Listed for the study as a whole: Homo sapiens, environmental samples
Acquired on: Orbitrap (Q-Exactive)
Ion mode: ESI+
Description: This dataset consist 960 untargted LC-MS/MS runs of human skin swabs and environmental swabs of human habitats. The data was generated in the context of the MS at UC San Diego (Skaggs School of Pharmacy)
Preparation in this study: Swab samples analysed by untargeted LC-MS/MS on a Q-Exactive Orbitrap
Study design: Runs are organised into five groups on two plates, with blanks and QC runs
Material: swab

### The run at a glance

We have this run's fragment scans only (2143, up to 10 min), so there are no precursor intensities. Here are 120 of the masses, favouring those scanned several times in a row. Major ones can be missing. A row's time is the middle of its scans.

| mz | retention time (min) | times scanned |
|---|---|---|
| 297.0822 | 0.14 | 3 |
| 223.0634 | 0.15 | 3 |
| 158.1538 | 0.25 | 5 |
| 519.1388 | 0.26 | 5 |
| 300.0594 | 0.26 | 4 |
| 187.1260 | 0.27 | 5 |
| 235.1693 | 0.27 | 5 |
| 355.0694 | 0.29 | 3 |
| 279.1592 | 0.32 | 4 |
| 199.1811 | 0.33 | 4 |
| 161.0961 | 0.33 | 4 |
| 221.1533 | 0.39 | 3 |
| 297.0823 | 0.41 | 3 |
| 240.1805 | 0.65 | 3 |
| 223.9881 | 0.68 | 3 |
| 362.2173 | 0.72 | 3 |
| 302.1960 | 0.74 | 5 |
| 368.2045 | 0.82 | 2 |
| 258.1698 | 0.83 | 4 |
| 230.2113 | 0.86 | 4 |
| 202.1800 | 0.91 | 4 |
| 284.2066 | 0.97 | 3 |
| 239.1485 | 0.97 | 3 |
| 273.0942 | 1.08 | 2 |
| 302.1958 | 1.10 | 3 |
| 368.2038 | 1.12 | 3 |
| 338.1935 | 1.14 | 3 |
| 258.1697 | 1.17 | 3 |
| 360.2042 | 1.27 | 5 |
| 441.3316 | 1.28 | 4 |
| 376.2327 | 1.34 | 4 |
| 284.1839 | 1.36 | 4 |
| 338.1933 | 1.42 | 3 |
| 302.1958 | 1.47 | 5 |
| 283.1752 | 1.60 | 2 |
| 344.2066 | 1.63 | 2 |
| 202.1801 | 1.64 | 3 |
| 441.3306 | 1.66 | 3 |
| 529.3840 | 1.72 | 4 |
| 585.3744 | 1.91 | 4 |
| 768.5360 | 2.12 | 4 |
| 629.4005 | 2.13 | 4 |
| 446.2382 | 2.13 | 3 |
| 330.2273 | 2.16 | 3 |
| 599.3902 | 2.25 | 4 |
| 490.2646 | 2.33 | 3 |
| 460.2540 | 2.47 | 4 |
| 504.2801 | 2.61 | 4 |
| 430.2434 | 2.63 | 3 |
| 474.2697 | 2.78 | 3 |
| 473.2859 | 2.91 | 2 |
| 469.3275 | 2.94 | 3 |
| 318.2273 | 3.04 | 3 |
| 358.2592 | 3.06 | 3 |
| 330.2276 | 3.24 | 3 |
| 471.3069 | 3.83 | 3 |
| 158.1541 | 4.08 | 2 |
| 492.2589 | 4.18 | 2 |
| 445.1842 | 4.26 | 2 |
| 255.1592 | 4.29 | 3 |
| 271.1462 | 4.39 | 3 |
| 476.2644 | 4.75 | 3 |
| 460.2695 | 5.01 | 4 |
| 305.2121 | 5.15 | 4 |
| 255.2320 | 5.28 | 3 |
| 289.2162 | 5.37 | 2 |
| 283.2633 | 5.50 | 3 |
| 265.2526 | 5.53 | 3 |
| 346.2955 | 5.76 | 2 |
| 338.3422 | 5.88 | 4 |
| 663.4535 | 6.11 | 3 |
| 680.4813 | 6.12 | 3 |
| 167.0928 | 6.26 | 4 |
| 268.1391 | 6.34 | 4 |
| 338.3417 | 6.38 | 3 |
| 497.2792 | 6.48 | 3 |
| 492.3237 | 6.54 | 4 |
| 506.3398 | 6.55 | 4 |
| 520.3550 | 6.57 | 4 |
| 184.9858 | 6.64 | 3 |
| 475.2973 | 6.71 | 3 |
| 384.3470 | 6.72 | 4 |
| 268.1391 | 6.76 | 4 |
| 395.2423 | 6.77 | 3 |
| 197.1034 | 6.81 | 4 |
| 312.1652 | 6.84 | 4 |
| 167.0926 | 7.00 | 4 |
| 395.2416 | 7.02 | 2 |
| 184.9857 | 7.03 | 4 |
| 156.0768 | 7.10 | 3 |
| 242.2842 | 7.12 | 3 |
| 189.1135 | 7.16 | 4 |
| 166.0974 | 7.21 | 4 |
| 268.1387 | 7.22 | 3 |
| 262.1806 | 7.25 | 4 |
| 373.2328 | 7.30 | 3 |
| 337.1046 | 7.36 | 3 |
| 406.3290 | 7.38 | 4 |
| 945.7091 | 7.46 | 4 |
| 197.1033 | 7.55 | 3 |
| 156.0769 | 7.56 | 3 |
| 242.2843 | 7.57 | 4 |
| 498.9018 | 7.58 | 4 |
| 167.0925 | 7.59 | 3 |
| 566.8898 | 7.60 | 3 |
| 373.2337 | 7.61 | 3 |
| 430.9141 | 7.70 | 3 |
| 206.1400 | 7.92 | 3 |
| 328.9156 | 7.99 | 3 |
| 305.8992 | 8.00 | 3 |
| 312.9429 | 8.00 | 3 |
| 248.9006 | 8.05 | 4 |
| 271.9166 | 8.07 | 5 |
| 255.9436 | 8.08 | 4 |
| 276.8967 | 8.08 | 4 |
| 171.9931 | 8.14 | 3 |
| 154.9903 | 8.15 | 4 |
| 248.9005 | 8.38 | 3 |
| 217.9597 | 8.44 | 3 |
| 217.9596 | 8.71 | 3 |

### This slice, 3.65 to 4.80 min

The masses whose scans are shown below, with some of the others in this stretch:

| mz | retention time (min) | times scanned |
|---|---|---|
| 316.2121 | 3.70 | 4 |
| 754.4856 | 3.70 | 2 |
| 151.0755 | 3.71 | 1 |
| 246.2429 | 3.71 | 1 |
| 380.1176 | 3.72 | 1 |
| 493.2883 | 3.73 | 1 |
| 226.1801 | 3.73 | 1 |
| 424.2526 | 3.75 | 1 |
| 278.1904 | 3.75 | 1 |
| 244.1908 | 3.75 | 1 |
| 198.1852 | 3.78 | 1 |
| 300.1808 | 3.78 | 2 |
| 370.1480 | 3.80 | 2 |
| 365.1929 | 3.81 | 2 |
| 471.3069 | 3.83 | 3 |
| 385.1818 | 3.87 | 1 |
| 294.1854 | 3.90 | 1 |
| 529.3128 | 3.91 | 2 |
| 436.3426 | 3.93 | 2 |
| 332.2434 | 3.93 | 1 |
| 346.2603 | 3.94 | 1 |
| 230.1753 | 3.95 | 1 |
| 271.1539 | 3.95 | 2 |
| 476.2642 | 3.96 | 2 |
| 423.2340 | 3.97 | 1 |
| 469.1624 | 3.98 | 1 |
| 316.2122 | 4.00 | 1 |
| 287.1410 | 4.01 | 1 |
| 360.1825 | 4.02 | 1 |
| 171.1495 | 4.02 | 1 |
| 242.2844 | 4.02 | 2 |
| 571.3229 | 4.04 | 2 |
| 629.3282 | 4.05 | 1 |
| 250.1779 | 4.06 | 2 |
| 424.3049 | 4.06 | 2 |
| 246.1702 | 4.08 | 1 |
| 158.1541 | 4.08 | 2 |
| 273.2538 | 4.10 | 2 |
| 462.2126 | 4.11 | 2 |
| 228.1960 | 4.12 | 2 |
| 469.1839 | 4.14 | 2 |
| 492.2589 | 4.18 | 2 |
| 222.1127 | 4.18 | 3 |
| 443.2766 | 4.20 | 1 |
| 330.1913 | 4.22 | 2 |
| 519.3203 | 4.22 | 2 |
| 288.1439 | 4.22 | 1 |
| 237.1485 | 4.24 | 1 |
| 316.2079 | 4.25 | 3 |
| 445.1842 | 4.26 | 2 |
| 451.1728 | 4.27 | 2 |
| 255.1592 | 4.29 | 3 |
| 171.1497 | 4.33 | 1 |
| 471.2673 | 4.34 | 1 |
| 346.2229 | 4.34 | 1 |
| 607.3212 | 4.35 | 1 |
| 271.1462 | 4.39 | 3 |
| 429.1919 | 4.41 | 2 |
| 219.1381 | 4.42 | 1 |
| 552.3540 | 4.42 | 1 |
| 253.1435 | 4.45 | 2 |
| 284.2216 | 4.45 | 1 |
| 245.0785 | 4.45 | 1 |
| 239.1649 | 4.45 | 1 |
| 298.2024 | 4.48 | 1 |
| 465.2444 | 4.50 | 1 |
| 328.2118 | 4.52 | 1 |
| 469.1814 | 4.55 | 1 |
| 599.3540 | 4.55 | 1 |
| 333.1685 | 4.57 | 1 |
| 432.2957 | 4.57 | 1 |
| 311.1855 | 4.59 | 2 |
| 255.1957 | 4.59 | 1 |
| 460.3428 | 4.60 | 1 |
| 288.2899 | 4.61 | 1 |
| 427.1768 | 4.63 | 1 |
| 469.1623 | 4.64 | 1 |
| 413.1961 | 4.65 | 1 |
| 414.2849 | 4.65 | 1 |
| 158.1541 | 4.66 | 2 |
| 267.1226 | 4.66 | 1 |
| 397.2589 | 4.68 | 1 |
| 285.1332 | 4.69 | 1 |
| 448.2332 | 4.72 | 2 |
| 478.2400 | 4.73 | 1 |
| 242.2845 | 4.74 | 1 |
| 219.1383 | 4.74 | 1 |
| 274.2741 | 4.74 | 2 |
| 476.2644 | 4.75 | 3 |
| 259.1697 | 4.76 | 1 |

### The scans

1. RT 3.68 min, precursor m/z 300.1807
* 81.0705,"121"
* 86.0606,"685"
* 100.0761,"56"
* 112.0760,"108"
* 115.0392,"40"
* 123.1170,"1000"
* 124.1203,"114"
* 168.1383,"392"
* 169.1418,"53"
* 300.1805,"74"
The ion is C15H26NO5+.
Peak formulas, by exact mass:
  300.1805 = C15H26NO5+ precursor
  168.1383 = C10H18NO+
  115.0392 = C5H7O3+
  112.0760 = C6H10NO+
  100.0761 = C5H10NO+
  86.0606 = C4H8NO+
  81.0705 = C6H9+

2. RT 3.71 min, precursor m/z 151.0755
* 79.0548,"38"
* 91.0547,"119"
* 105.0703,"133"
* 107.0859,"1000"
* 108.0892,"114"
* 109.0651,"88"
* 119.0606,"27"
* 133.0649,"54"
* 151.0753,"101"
Ion C9H11O2+, likely [M+H]+ of C9H10O2; structure open. Likely class: Benzene and substituted derivatives.
Chance of each structure for C9H10O2 [M+H]+:
  3,4-Dimethylbenzoic acid, Cc1ccc(C(=O)O)cc1C: 23%
  Hydrocinnamic acid, O=C(O)CCc1ccccc1: 9%
  3,5-dimethylbenzoic acid, Cc1cc(C)cc(C(=O)O)c1: 8%
  2,3-dimethylbenzoic acid, Cc1cccc(C(=O)O)c1C: 7%
  2,4-dimethylbenzoic acid, Cc1ccc(C(=O)O)c(C)c1: 5%
  other: 48%
Peak formulas, by exact mass:
  151.0753 = C9H11O2+ precursor
  133.0649 = C9H9O+ loss of H2O
  109.0651 = C7H9O+ loss of C2H2O
  107.0859 = C8H11+ loss of CO2
  105.0703 = C8H9+ loss of CH2O2
  91.0547 = C7H7+ loss of C2H4O2

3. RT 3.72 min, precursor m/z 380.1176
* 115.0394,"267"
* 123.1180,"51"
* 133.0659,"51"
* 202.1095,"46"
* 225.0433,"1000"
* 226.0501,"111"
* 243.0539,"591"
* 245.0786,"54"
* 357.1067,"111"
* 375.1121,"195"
Reads as siloxane background ion.

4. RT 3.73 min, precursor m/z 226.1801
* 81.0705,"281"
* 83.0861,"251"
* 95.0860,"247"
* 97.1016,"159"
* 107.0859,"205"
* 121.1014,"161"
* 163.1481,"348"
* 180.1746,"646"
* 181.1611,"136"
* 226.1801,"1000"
Level 3: related to the [M+H-H2O]+ ion of Brassylic acid, O=C(O)CCCCCCCCCCCC(=O)O, with +HN -O (-0.9840 Da). That gives C13H24NO2+. Reads as O replaced by NH (such as acid to amide). The scaffold is a hypothesis.
Peak formulas, by exact mass:
  226.1801 = C13H24NO2+ precursor
  180.1746 = C12H22N+ loss of CH2O2
  163.1481 = C12H19+ loss of CH5NO2
  121.1014 = C9H13+
  107.0859 = C8H11+
  97.1016 = C7H13+
  95.0860 = C7H11+
  83.0861 = C6H11+
  81.0705 = C6H9+

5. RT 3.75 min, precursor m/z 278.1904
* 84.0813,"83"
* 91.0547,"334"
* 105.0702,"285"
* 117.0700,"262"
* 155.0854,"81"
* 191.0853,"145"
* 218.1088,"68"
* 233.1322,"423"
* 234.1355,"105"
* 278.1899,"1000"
The ion is C20H24N+. Likely class: Dibenzocycloheptenes.
Peak formulas, by exact mass:
  278.1899 = C20H24N+ precursor
  233.1322 = C18H17+ loss of C2H7N
  218.1088 = C17H14+•
  191.0853 = C15H11+ loss of C5H13N
  155.0854 = C12H11+
  117.0700 = C9H9+
  105.0702 = C8H9+
  91.0547 = C7H7+
  84.0813 = C5H10N+

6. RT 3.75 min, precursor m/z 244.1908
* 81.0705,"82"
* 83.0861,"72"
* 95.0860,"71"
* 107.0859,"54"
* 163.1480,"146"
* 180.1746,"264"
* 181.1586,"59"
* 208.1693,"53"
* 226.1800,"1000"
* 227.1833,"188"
Ion C13H26NO3+, likely [M+H]+ of C13H25NO3; structure open. Likely class: Fatty Acyls.
Chance of each structure for C13H25NO3 [M+H]+:
  13-amino-13-oxotridecanoic acid, NC(=O)CCCCCCCCCCCC(=O)O (in silico): 21%
  other: 79%
Peak formulas, by exact mass:
  226.1800 = C13H24NO2+ loss of H2O
  208.1693 = C13H22NO+ loss of 2 H2O
  181.1586 = C12H21O+ loss of CH5NO2
  180.1746 = C12H22N+ loss of CH2O2 + H2O
  163.1480 = C12H19+
  107.0859 = C8H11+
  95.0860 = C7H11+
  83.0861 = C6H11+
  81.0705 = C6H9+

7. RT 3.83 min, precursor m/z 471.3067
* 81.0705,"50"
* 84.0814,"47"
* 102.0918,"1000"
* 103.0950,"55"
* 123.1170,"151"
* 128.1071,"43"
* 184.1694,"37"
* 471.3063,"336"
Tentative composition C24H43N2O7+.
Peak formulas, by exact mass:
  471.3063 = C24H43N2O7+ precursor
  128.1071 = C7H14NO+
  102.0918 = C5H12NO+
  84.0814 = C5H10N+
  81.0705 = C6H9+

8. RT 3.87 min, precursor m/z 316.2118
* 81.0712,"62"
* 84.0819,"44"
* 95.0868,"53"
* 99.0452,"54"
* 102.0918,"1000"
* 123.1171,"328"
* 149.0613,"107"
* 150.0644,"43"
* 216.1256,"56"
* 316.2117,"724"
Ion C16H30NO5+, likely [M+H]+ of C16H29NO5; structure open. A better scan would help confirm this.
Peak formulas, by exact mass:
  316.2117 = C16H30NO5+ precursor
  102.0918 = C5H12NO+
  99.0452 = C5H7O2+
  95.0868 = C7H11+
  84.0819 = C5H10N+

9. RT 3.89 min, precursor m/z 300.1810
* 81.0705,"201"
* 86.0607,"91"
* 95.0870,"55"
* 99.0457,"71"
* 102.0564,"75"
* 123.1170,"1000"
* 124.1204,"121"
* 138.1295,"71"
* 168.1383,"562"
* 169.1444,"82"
Tentative composition C15H26NO5+. This spectrum alone may not be enough to confirm it.
Peak formulas, by exact mass:
  168.1383 = C10H18NO+
  81.0705 = C6H9+

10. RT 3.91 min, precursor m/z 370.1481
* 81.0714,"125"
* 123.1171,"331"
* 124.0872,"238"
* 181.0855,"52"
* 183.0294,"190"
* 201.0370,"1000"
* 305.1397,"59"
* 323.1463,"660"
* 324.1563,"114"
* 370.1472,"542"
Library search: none. No formula scored well. By mass alone: 124.0872 C6H10N3+.

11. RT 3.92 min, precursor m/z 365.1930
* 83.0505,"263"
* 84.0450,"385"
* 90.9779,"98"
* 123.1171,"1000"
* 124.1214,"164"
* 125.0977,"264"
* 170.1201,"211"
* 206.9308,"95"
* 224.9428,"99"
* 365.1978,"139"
The ion is C18H30NaO6+. A better scan would help confirm this.

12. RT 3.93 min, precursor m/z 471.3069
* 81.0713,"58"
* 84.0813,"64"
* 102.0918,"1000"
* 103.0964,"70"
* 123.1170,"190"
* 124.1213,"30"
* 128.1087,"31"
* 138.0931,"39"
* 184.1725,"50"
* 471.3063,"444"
Tentative composition C24H43N2O7+.
Peak formulas, by exact mass:
  471.3063 = C24H43N2O7+ precursor
  102.0918 = C5H12NO+
  84.0813 = C5H10N+

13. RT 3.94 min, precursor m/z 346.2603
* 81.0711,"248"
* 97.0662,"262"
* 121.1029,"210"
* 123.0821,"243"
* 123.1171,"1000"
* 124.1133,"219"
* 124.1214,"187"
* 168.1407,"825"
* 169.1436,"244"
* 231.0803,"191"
Tentative composition C18H36NO5+. A better scan would help confirm this.

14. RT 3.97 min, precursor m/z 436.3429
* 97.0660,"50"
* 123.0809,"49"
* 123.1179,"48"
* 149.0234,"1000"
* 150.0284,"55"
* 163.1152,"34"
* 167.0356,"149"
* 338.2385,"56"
Ion C26H46NO4+, likely [M+NH4]+ of C26H42O4; structure open. Likely class: Benzene and substituted derivatives.
Chance of each structure for C26H42O4 [M+NH4]+:
  Dinonyl phthalate, CCCCCCCCCOC(=O)c1ccccc1C(=O)OCCCCCCCCC: 10%
  dinonan-2-yl benzene-1,3-dicarboxylate, CCCCCCCC(C)OC(=O)c1cccc(C(=O)OC(C)CCCCCCC)c1: 3%
  Di(2,6-dimethyl-4-heptyl) phthalate, CC(C)CC(CC(C)C)OC(=O)c1ccccc1C(=O)OC(CC(C)C)CC(C)C: 3%
  other: 84%
Peak formulas, by exact mass:
  149.0234 = C8H5O3+
  123.0809 = C8H11O+
  97.0660 = C6H9O+

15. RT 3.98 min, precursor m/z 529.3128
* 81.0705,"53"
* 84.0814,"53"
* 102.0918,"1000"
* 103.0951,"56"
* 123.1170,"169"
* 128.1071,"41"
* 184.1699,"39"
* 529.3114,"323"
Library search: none. Formula candidates: C26H45N2O9+, score 0.43. By mass alone: 102.0918 C5H12NO+, 84.0814 C5H10N+, 81.0705 C6H9+.

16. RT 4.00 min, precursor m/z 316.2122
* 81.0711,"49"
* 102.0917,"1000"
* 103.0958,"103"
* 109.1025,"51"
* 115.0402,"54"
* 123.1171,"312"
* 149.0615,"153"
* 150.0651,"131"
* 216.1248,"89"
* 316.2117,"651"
Tentative composition C16H30NO5+. A better scan would help confirm this.
Peak formulas, by exact mass:
  316.2117 = C16H30NO5+ precursor
  115.0402 = C5H7O3+
  109.1025 = C8H13+
  102.0917 = C5H12NO+
  81.0711 = C6H9+

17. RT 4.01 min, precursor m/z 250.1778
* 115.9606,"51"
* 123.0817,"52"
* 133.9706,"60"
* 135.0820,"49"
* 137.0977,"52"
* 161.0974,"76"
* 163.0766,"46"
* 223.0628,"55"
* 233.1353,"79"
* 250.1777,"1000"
The ion is C13H25NNaO2+. This ion alone may not settle the call.

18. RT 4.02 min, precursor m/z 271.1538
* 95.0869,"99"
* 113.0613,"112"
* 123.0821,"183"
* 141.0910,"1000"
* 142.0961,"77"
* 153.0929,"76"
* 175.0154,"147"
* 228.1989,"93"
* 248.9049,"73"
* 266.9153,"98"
Ion C14H23O5+, likely [M+H]+ of C14H22O5; structure open.
Chance of each structure:
  CC1CCCC=CC(=O)OC(C)C(O)CCC(=O)O1 as [M+H]+ (in silico): 9%
  ascr#13, CC(CCCC=CC(=O)O)OC1OC(C)C(O)CC1O as [M+H-H2O]+: 6%
  other: 85%
Peak formulas, by exact mass:
  141.0910 = C8H13O2+

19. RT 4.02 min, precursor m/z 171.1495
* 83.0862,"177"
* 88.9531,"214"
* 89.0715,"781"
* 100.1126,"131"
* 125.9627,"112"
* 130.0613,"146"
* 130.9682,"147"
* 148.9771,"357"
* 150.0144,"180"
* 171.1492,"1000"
Ion C9H19N2O+, likely [M+H]+ of C9H18N2O; structure open.

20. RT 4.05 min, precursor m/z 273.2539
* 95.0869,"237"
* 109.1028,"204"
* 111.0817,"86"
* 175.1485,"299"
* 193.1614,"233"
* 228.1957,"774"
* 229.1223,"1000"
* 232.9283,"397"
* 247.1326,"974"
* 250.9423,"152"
The ion is C15H33N2O2+. A better scan would help confirm this. Some main peaks are unassigned, so the spectrum may be mixed.

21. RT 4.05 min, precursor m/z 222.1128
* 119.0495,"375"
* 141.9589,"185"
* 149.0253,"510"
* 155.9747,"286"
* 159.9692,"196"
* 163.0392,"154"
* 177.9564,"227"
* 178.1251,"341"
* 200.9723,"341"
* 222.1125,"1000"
The ion is C12H16NO3+. A better scan would help confirm this. Some main peaks are unassigned, so the spectrum may be mixed.

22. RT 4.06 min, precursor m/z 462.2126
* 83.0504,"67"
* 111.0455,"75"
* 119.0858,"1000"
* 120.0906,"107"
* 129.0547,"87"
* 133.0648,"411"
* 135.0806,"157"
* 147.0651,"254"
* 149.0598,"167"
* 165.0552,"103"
Tentative composition C24H32NO8+.
Peak formulas, by exact mass:
  165.0552 = C9H9O3+
  149.0598 = C9H9O2+
  147.0651 = C6H11O4+
  135.0806 = C9H11O+
  133.0648 = C9H9O+
  129.0547 = C6H9O3+
  119.0858 = C9H11+

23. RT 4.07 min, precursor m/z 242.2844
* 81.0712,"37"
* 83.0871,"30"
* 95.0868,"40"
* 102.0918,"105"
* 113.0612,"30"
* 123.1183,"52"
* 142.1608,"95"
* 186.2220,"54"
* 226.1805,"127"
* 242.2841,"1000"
The ion is C16H36N+.

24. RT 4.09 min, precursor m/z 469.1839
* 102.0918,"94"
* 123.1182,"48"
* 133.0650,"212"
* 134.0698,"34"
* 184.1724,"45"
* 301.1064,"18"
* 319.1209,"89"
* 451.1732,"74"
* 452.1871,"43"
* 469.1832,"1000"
Tentative composition C24H30NaO8+. This ion alone may not settle the call.
Peak formulas, by exact mass:
  469.1832 = C24H30NaO8+ precursor
  451.1732 = C24H28NaO7+ loss of H2O
  301.1064 = C15H18NaO5+
  133.0650 = C9H9O+

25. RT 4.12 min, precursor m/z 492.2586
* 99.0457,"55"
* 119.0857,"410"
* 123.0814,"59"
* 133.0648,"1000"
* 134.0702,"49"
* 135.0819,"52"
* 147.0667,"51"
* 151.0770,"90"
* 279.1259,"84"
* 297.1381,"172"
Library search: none. No formula scored well. By mass alone: 123.0814 C8H11O+, 119.0857 C9H11+.

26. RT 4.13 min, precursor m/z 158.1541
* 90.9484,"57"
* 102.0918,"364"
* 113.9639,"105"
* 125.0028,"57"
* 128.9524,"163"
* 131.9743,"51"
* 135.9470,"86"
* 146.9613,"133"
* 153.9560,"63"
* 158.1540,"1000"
Tentative composition C9H20NO+.

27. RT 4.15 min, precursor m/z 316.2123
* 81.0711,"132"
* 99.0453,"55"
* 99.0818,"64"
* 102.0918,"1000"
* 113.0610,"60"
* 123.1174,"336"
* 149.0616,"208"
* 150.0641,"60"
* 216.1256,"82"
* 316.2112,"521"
The ion is C16H30NO5+. A better scan would help confirm this.
Peak formulas, by exact mass:
  316.2112 = C16H30NO5+ precursor
  113.0610 = C6H9O2+
  99.0453 = C5H7O2+
  81.0711 = C6H9+

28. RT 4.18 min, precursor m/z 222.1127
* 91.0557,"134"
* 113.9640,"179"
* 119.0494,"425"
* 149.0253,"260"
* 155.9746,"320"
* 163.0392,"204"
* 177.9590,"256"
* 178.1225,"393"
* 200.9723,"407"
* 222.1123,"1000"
Tentative composition C12H16NO3+. Some main peaks are unassigned, so the spectrum may be mixed.

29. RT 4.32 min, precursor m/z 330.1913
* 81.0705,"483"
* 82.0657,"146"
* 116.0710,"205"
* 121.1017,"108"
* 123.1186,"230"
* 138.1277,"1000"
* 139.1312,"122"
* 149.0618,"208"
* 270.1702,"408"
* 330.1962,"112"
Tentative composition C16H28NO6+. This ion alone may not settle the call.
Peak formulas, by exact mass:
  270.1702 = C14H24NO4+ loss of C2H4O2
  138.1277 = C9H16N+
  121.1017 = C9H13+
  116.0710 = C5H10NO2+
  82.0657 = C5H8N+
  81.0705 = C6H9+

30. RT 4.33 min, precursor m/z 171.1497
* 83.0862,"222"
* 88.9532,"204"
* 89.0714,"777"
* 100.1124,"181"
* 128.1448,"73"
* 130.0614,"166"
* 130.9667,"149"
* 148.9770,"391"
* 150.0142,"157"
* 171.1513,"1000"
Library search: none. No formula scored well. By mass alone: 100.1124 C6H14N+, 89.0714 C3H9N2O+, 83.0862 C6H11+.

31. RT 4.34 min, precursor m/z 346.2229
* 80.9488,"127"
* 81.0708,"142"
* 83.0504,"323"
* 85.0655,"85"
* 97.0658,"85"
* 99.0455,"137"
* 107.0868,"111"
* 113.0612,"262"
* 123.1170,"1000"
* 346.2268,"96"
Tentative composition C17H32NO6+.
Peak formulas, by exact mass:
  346.2268 = C17H32NO6+ precursor
  107.0868 = C8H11+
  97.0658 = C6H9O+
  85.0655 = C5H9O+
  83.0504 = C5H7O+
  81.0708 = C6H9+

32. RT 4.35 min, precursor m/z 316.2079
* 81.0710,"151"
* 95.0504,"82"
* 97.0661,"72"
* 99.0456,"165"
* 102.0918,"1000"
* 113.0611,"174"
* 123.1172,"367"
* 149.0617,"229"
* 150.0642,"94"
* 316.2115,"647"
Tentative composition C14H31NNaO5+. This ion alone may not settle the call.
Peak formulas, by exact mass:
  316.2115 = C14H31NNaO5+ precursor
  102.0918 = C5H12NO+
  95.0504 = C6H7O+
  81.0710 = C6H9+

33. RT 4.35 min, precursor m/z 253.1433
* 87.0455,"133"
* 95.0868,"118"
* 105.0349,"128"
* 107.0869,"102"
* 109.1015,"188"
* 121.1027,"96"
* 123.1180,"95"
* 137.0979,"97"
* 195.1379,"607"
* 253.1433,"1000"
Ion C14H21O4+, likely [M+H]+ of C14H20O4; structure open. A better scan would help confirm this.
Chance of each structure for C14H20O4 [M+H]+:
  ethyl 7-(3,5-dioxocyclopenten-1-yl)heptanoate, CCOC(=O)CCCCCCC1=CC(=O)CC1=O: 7%
  CCOC(=O)CCCCCCC1C(=O)C=CC1=O (in silico): 7%
  other: 86%
Peak formulas, by exact mass:
  253.1433 = C14H21O4+ precursor
  195.1379 = C12H19O2+ loss of C2H2O2
  109.1015 = C8H13+
  95.0868 = C7H11+

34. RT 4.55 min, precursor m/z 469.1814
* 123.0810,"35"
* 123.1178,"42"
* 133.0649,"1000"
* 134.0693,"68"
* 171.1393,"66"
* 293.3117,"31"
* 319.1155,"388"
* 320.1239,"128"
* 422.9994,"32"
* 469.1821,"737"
Tentative composition C24H30NaO8+.
Peak formulas, by exact mass:
  469.1821 = C24H30NaO8+ precursor
  320.1239 = C15H21NaO6+•
  319.1155 = C15H20NaO6+
  171.1393 = C10H19O2+
  133.0649 = C9H9O+

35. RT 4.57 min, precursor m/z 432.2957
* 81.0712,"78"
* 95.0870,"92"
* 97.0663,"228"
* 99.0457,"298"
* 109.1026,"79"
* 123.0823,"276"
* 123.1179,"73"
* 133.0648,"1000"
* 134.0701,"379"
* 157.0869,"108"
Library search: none. No formula scored well. By mass alone: 157.0869 C8H13O3+.

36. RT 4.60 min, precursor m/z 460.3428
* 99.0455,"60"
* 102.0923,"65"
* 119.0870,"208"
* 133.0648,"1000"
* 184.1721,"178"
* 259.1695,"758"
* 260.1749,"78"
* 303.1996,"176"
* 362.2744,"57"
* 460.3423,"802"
Tentative composition C28H46NO4+.
Peak formulas, by exact mass:
  460.3423 = C28H46NO4+ precursor
  259.1695 = C17H23O2+
  133.0648 = C9H9O+
  102.0923 = C5H12NO+

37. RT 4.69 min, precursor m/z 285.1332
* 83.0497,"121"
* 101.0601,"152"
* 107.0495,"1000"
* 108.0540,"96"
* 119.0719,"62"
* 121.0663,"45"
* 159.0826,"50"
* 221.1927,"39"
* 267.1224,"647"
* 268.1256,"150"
Ion C14H21O6+, likely [M+H]+ of C14H20O6; structure open. Likely class: Fatty Acyls.
Chance of each structure for C14H20O6 [M+H]+:
  O=C(CCc1ccc(O)cc1)OCC(CO)(CO)CO (in silico): 18%
  other: 82%
Peak formulas, by exact mass:
  267.1224 = C14H19O5+ loss of H2O
  107.0495 = C7H7O+
  101.0601 = C5H9O2+
  83.0497 = C5H7O+

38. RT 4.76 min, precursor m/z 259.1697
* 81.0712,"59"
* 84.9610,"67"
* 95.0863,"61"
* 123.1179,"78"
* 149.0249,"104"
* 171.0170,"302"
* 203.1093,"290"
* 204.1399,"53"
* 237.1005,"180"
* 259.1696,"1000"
Tentative composition C17H23O2+. This ion alone may not settle the call.

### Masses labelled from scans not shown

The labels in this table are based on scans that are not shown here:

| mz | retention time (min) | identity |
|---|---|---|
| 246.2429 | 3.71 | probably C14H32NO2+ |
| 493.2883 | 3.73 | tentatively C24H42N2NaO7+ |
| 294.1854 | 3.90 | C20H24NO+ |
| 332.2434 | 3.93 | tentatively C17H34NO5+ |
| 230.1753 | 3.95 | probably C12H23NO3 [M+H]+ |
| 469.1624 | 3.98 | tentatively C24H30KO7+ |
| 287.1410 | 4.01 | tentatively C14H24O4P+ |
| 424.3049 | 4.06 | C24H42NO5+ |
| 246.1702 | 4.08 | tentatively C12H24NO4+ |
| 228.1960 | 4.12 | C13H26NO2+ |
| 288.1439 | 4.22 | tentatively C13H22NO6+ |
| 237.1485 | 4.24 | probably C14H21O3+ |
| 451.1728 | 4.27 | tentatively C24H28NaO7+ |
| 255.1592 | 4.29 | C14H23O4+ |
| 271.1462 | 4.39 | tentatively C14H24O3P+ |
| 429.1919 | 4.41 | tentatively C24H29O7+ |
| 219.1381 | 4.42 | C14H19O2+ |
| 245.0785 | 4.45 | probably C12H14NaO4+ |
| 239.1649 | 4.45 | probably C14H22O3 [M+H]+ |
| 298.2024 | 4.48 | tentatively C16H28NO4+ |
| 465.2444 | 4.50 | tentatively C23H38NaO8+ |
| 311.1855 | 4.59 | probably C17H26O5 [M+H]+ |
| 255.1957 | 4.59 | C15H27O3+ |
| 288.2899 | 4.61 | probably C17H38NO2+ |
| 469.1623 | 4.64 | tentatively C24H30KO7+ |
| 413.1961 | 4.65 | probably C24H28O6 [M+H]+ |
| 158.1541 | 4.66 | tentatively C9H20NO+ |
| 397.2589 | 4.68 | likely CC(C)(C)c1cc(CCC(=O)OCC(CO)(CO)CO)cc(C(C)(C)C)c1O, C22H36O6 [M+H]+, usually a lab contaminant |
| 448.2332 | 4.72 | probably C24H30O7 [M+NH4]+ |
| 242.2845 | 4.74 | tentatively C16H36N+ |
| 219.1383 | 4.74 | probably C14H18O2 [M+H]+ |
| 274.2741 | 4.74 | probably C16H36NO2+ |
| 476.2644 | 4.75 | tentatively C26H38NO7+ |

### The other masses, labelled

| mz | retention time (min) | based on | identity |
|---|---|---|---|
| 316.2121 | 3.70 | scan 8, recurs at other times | probably C16H29NO5 [M+H]+ (perhaps background, or a peak's tail) |
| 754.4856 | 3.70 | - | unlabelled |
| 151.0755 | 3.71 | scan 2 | probably C9H10O2 [M+H]+ |
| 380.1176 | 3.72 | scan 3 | probably a siloxane background ion |
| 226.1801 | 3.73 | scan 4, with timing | probably [M+H-H2O]+ of the molecule that gives 244.1908 (C13H25NO3) |
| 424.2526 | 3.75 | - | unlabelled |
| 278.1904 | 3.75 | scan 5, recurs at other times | C20H24N+ (perhaps background, or a peak's tail) |
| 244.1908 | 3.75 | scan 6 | probably C13H25NO3 [M+H]+ |
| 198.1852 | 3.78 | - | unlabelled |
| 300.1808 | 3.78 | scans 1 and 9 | C15H26NO5+ |
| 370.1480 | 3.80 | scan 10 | unlabelled |
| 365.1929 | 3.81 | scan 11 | probably C18H30NaO6+ |
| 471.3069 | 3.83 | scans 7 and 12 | tentatively C24H43N2O7+ |
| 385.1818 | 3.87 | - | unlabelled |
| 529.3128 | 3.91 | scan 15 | unlabelled |
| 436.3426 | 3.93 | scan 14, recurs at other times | probably C26H42O4 [M+NH4]+ (perhaps background, or a peak's tail) |
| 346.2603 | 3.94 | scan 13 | tentatively C18H36NO5+ |
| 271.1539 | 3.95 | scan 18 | probably C14H22O5 [M+H]+ |
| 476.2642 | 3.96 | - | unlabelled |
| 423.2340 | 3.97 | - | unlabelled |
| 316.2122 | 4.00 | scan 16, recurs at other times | tentatively C16H30NO5+ (perhaps background, or a peak's tail) |
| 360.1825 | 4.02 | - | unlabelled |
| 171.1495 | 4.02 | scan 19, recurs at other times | probably C9H18N2O [M+H]+ (perhaps background, or a peak's tail) |
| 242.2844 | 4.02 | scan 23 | probably C16H36N+ |
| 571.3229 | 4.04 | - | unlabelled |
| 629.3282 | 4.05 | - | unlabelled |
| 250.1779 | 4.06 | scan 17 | probably C13H25NNaO2+ |
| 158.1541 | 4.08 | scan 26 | tentatively C9H20NO+ |
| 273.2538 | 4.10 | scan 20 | probably C15H33N2O2+ (the spectrum may be mixed) |
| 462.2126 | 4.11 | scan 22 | tentatively C24H32NO8+ |
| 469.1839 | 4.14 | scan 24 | tentatively C24H30NaO8+ |
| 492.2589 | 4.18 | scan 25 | unlabelled |
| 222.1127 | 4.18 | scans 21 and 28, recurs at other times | probably C12H16NO3+ (the spectrum may be mixed) (perhaps background, or a peak's tail) |
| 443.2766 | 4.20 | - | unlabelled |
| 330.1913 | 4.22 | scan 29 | tentatively C16H28NO6+ |
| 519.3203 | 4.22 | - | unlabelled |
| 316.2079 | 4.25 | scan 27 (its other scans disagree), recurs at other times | probably C16H30NO5+ (perhaps background, or a peak's tail) |
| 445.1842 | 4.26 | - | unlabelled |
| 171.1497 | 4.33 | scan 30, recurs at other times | unlabelled (perhaps background, or a peak's tail) |
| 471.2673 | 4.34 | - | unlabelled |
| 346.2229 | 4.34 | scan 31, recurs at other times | tentatively C17H32NO6+ (perhaps background, or a peak's tail) |
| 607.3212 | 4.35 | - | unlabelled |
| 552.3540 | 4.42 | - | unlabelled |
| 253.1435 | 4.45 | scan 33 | probably C14H20O4 [M+H]+ |
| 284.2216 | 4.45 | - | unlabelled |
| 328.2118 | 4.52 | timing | probably [M+NH4]+ of the molecule that gives 311.1855 (C17H26O5) |
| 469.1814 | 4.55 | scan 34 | tentatively C24H30NaO8+ |
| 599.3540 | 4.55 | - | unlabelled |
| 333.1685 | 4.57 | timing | probably [M+Na]+ of the molecule that gives 311.1855 (C17H26O5) |
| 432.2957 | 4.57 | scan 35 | unlabelled |
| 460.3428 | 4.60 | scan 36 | tentatively C28H46NO4+ |
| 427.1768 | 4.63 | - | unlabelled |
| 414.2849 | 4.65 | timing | probably [M+NH4]+ of the molecule that gives 397.2589 (C22H36O6), usually a lab contaminant |
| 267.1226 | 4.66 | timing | probably [M+H-H2O]+ of the molecule that gives 285.1332 (C14H20O6) |
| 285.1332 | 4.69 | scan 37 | probably C14H20O6 [M+H]+ |
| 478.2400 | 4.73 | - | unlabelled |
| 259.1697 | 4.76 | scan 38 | tentatively C17H23O2+ |

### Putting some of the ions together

- At 3.75 min, 2 masses probably come from one molecule, C13H25NO3: 244.1908 [M+H]+ and 226.1801 [M+H-H2O]+.
- At 4.59 min, 3 masses probably come from one molecule, C17H26O5: 311.1855 [M+H]+, 333.1685 [M+Na]+ and 328.2118 [M+NH4]+.
- At 4.68 min, 2 masses probably come from one molecule, likely CC(C)(C)c1cc(CCC(=O)OCC(CO)(CO)CO)cc(C(C)(C)C)c1O (C22H36O6), usually a lab contaminant: 397.2589 [M+H]+ and 414.2849 [M+NH4]+.
- At 4.69 min, 2 masses probably come from one molecule, C14H20O6: 285.1332 [M+H]+ and 267.1226 [M+H-H2O]+.